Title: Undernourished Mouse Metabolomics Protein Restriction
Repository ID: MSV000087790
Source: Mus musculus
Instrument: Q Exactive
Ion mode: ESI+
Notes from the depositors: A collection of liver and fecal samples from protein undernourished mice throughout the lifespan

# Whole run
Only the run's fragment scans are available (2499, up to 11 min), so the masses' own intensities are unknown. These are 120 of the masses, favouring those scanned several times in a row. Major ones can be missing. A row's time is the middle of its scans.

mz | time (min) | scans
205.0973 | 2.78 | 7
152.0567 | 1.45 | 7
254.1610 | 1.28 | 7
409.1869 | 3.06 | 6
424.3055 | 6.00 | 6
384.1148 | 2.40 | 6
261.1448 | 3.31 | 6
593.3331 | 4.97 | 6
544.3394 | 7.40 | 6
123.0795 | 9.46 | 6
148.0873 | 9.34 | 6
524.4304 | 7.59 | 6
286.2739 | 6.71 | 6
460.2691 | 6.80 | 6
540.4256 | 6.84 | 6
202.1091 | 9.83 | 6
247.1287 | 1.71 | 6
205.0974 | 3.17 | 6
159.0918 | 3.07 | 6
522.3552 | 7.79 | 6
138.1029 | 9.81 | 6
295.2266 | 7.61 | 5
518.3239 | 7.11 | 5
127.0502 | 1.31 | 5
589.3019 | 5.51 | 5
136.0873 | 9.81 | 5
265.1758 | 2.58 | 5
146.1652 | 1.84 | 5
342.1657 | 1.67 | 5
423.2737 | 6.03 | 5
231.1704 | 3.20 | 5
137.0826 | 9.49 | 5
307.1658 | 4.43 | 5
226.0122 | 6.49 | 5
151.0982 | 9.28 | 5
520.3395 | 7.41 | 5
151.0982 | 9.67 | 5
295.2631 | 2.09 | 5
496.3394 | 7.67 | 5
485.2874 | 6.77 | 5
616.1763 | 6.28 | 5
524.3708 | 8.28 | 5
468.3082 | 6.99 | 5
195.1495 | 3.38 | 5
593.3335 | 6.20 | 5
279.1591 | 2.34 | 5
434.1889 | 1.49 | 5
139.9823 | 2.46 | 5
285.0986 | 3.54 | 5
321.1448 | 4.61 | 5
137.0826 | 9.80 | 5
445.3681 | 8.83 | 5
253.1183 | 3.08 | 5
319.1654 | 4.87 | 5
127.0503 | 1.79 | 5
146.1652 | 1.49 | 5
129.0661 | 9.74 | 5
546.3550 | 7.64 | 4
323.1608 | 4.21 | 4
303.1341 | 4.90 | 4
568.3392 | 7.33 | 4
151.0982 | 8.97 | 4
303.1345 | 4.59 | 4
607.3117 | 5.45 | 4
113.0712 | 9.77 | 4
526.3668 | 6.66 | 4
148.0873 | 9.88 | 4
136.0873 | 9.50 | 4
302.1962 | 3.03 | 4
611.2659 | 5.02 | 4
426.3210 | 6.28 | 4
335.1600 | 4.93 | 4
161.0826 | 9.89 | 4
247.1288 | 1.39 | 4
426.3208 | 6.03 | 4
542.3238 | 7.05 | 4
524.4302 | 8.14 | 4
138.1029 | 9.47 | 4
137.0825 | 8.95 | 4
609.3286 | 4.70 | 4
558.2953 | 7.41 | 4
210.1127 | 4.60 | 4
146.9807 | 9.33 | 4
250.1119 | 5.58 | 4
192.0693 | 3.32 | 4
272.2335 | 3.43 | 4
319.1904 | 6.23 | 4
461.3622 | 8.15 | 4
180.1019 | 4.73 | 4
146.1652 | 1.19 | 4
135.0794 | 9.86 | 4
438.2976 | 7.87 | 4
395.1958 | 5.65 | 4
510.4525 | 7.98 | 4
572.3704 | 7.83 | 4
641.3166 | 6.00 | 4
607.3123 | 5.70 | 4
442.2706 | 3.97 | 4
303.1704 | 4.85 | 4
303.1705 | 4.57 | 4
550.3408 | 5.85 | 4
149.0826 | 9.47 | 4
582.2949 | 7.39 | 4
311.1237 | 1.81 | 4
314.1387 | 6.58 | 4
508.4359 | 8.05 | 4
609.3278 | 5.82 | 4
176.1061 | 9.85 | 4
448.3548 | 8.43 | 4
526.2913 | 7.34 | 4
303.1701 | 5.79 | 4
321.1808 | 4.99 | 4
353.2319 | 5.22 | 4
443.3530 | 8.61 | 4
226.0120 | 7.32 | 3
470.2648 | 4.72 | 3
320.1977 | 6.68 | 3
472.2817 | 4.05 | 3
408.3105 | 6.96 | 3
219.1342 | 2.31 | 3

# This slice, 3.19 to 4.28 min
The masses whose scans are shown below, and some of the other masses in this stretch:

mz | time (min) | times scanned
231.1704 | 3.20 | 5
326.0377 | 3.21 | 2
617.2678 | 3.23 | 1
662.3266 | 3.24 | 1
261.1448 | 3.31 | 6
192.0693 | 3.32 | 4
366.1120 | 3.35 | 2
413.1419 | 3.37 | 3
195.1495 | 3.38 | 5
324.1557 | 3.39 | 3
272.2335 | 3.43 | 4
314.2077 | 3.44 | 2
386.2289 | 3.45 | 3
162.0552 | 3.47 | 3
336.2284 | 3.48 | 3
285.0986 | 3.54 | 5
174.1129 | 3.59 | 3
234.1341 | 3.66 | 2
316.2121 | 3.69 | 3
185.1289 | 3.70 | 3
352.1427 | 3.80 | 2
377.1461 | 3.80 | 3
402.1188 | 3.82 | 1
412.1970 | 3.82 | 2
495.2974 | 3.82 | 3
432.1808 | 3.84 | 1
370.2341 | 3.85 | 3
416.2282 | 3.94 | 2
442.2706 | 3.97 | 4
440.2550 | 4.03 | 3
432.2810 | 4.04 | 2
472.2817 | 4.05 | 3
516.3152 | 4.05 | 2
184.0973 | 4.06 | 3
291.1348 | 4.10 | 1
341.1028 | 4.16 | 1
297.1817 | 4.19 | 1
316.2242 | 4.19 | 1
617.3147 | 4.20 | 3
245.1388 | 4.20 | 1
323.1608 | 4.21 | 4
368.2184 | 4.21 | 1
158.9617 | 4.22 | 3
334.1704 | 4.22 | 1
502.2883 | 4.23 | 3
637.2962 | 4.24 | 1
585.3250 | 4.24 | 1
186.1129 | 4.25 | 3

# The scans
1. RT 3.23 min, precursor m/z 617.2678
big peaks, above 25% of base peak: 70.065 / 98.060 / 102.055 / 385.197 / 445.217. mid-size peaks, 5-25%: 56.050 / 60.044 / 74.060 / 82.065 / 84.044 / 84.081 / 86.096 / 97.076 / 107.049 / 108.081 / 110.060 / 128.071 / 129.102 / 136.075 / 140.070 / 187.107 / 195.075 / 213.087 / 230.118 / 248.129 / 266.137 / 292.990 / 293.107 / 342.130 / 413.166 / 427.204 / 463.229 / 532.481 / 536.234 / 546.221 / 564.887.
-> Small ions: 102.055 C4H8NO2+, 84.081 C5H10N+, 84.044 C4H6NO+, 70.065 C4H8N+, 60.044 C2H6NO+. Commonly read as 84.081 (lysine or pipecolate immonium), 84.044 (glutamate or glutamine fragment), 70.065 (proline immonium), though other structures fit. Formula candidates: C26H41N4O13+, score 0.18.

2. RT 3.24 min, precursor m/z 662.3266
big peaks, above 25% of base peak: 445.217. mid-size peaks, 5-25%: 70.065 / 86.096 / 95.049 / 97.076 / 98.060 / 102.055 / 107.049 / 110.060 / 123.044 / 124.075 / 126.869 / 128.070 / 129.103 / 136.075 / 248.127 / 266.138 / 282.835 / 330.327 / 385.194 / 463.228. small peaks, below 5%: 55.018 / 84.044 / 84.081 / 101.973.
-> Small ions: 107.049 C7H7O+, 102.055 C4H8NO2+, 97.076 C5H9N2+, 86.096 C5H12N+, 70.065 C4H8N+.

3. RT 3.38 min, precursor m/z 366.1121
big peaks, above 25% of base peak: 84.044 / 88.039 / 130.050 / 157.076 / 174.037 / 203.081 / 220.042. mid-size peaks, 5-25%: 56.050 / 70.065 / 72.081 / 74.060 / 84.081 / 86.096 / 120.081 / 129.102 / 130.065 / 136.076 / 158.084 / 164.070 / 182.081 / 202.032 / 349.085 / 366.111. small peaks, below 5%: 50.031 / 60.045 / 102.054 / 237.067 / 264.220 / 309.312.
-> Tentative composition C16H20N3O5S+. Estimated probability 0.66.
Structure candidates for C16H19N3O5S [M+H]+, most likely first:
CC(=O)NC(CSC(c1c[nH]c2ccccc12)C(N)C(=O)O)C(=O)O (in silico) 0.17
something else 0.83

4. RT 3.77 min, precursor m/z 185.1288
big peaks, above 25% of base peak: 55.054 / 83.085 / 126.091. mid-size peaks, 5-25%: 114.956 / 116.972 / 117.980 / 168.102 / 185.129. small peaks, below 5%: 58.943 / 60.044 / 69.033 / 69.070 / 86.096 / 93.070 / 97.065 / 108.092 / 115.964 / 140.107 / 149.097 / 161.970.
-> C9H17N2O2+; most likely C9H16N2O2 as [M+H]+. No structure assigned. Estimated probability 0.74.

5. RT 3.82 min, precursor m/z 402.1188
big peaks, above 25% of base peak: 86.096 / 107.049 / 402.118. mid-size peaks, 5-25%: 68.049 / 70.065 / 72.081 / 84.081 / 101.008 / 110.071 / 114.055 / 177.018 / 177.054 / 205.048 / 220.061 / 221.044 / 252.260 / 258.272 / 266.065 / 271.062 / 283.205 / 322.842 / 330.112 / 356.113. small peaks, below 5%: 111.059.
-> Neutral losses: CH2O2 to 356.113. Small ions: 114.055 C5H8NO2+, 86.096 C5H12N+, 84.081 C5H10N+, 72.081 C4H10N+, 70.065 C4H8N+. Commonly read as 86.096 (leucine or isoleucine immonium), 84.081 (lysine or pipecolate immonium), 70.065 (proline immonium), though other structures fit.

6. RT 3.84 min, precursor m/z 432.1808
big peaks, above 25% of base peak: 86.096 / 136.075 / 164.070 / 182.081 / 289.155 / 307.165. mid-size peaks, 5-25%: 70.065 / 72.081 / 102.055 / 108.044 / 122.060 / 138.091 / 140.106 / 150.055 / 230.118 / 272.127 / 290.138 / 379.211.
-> Small ions: 122.060 C7H8NO+, 102.055 C4H8NO2+, 86.096 C5H12N+, 72.081 C4H10N+, 70.065 C4H8N+. Commonly read as 86.096 (leucine or isoleucine immonium), 70.065 (proline immonium), though other structures fit. Formula candidates: C18H30N3O7S+, score 0.15.

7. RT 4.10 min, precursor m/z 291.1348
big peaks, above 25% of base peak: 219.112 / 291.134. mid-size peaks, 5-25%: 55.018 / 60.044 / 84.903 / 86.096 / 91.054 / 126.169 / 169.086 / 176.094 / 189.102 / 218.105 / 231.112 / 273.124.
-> Neutral losses: H2O to 273.124. Tentative composition C15H19N2O4+. Estimated probability 0.66.
Structure candidates for C15H18N2O4 [M+H]+, most likely first:
CCCCc1nc2cc3c(cc2n1CCC(=O)O)OCO3 0.10
something else 0.90

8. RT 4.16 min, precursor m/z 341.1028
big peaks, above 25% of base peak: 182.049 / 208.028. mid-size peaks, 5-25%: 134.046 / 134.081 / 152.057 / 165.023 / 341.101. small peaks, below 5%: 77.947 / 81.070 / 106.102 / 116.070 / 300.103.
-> Small ions: 134.081 C5H12NO3+.

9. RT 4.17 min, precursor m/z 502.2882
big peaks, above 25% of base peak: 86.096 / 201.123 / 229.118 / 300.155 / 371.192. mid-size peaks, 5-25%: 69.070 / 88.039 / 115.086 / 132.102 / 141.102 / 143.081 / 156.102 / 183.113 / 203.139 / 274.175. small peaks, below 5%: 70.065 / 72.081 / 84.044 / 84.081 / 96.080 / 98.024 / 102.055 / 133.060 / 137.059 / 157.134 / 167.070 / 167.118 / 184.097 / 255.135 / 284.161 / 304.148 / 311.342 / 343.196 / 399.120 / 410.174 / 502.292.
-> Peaks explained: 201.123 C9H17N2O3+, 86.096 C5H12N+. C22H40N5O8+; most likely C22H39N5O8 as [M+H]+. No structure assigned. Estimated probability 0.81.

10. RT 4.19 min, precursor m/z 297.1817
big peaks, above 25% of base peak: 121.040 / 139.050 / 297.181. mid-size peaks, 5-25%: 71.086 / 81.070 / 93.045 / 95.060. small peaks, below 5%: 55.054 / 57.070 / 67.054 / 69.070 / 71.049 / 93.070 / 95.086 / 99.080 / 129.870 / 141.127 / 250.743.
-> Tentative composition C15H25N2O4+. This ion alone may not settle the call. Estimated probability 0.58.

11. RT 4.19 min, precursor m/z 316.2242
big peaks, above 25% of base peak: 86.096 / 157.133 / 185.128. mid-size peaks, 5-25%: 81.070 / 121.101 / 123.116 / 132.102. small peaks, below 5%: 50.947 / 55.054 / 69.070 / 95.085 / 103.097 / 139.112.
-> Peaks explained: 185.128 C9H17N2O2+, 157.133 C8H17N2O+, 86.096 C5H12N+. C15H30N3O4+; most likely C15H29N3O4 as [M+H]+. No structure assigned. Estimated probability 0.80.

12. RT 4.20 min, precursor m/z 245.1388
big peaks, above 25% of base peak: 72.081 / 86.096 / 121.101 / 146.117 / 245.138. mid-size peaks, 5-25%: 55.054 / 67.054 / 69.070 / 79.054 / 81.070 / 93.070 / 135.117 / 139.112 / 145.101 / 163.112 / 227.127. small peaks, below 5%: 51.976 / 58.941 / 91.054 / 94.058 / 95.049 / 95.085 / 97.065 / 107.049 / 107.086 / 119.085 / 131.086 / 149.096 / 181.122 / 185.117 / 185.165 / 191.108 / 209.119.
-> Small ions: 121.101 C9H13+, 86.096 C5H12N+, 79.054 C6H7+, 72.081 C4H10N+, 55.054 C4H7+. Commonly read as 86.096 (leucine or isoleucine immonium), though other structures fit.

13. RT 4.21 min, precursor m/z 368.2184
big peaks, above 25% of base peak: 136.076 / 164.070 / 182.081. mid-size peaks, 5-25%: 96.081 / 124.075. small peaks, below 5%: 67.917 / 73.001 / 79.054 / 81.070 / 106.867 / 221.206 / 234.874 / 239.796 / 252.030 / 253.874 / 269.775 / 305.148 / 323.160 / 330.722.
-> Tentative composition C18H30N3O5+. This ion alone may not settle the call. Estimated probability 0.71.

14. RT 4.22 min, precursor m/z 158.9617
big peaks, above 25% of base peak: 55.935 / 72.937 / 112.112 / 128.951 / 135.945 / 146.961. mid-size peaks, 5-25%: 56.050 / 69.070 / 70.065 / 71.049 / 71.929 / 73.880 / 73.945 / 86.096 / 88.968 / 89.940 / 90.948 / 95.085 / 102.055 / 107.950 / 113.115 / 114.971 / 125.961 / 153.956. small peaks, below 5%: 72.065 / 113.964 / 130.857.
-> Reads as salt cluster ion. Estimated probability 0.80.

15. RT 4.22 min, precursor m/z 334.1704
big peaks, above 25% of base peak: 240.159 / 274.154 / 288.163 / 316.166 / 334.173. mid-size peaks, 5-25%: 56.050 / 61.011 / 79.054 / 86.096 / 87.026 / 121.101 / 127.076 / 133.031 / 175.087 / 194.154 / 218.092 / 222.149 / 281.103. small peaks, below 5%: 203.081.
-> Small ions: 127.076 C7H11O2+, 121.101 C9H13+, 86.096 C5H12N+, 79.054 C6H7+, 56.050 C3H6N+.

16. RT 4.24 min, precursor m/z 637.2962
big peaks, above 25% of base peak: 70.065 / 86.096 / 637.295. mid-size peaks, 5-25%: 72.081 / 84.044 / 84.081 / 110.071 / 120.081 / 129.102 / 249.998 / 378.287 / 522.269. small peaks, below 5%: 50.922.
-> C27H46KN6O9+; most likely C27H46N6O9 as [M+K]+. No structure assigned. Estimated probability 0.89. Likely class: Polypeptides. This ion alone may not settle the call.

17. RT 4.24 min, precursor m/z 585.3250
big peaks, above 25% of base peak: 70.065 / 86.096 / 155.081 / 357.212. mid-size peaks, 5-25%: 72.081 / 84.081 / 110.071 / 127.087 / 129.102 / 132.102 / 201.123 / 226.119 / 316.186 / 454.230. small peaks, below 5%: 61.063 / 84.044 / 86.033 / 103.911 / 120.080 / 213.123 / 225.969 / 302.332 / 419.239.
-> C26H45N6O9+; most likely C26H44N6O9 as [M+H]+. No structure assigned. Estimated probability 0.89. Likely class: Polypeptides.

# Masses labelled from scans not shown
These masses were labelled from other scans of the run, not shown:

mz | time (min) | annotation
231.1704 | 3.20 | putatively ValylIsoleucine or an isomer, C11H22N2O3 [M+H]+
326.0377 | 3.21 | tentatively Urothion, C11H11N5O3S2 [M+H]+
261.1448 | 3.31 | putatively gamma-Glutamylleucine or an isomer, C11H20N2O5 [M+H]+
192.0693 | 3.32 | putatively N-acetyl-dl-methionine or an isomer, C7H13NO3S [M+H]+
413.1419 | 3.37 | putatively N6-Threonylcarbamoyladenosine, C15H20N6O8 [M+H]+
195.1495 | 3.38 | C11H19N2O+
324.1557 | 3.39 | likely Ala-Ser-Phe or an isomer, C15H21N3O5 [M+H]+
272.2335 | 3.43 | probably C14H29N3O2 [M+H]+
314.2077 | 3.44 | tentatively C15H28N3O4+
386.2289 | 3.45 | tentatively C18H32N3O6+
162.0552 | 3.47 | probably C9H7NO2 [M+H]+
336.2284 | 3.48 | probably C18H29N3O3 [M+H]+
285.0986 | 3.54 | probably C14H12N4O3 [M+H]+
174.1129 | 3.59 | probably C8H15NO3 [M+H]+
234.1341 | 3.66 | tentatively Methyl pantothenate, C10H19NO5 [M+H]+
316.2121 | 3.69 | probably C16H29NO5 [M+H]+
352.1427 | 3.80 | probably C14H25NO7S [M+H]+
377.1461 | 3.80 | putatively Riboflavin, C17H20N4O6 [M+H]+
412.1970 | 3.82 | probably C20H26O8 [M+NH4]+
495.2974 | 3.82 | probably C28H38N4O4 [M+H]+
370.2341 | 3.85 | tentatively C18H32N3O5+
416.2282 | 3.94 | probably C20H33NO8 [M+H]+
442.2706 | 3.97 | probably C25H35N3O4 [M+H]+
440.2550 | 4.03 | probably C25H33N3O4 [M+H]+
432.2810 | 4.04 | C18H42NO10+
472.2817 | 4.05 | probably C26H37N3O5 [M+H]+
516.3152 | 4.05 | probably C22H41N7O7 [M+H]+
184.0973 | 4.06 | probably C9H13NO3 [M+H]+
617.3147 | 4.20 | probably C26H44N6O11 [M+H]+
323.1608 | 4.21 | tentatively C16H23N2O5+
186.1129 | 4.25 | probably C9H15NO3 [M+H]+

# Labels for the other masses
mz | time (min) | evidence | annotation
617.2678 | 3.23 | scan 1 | not assigned
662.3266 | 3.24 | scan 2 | not assigned
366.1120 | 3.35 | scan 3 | tentatively C16H20N3O5S+
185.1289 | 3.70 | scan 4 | probably C9H16N2O2 [M+H]+
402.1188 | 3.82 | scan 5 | not assigned
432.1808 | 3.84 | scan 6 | not assigned
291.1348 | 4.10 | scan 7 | tentatively C15H19N2O4+
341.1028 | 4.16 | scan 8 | not assigned
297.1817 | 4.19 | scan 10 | tentatively C15H25N2O4+
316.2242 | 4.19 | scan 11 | probably C15H29N3O4 [M+H]+
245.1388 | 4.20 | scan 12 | not assigned
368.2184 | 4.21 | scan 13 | tentatively C18H30N3O5+
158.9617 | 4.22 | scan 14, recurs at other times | probably a salt cluster ion (perhaps background, or a peak's tail)
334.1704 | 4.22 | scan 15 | not assigned
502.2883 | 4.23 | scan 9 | probably C22H39N5O8 [M+H]+
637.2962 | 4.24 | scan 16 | probably C27H46N6O9 [M+K]+
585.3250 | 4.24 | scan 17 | probably C26H44N6O9 [M+H]+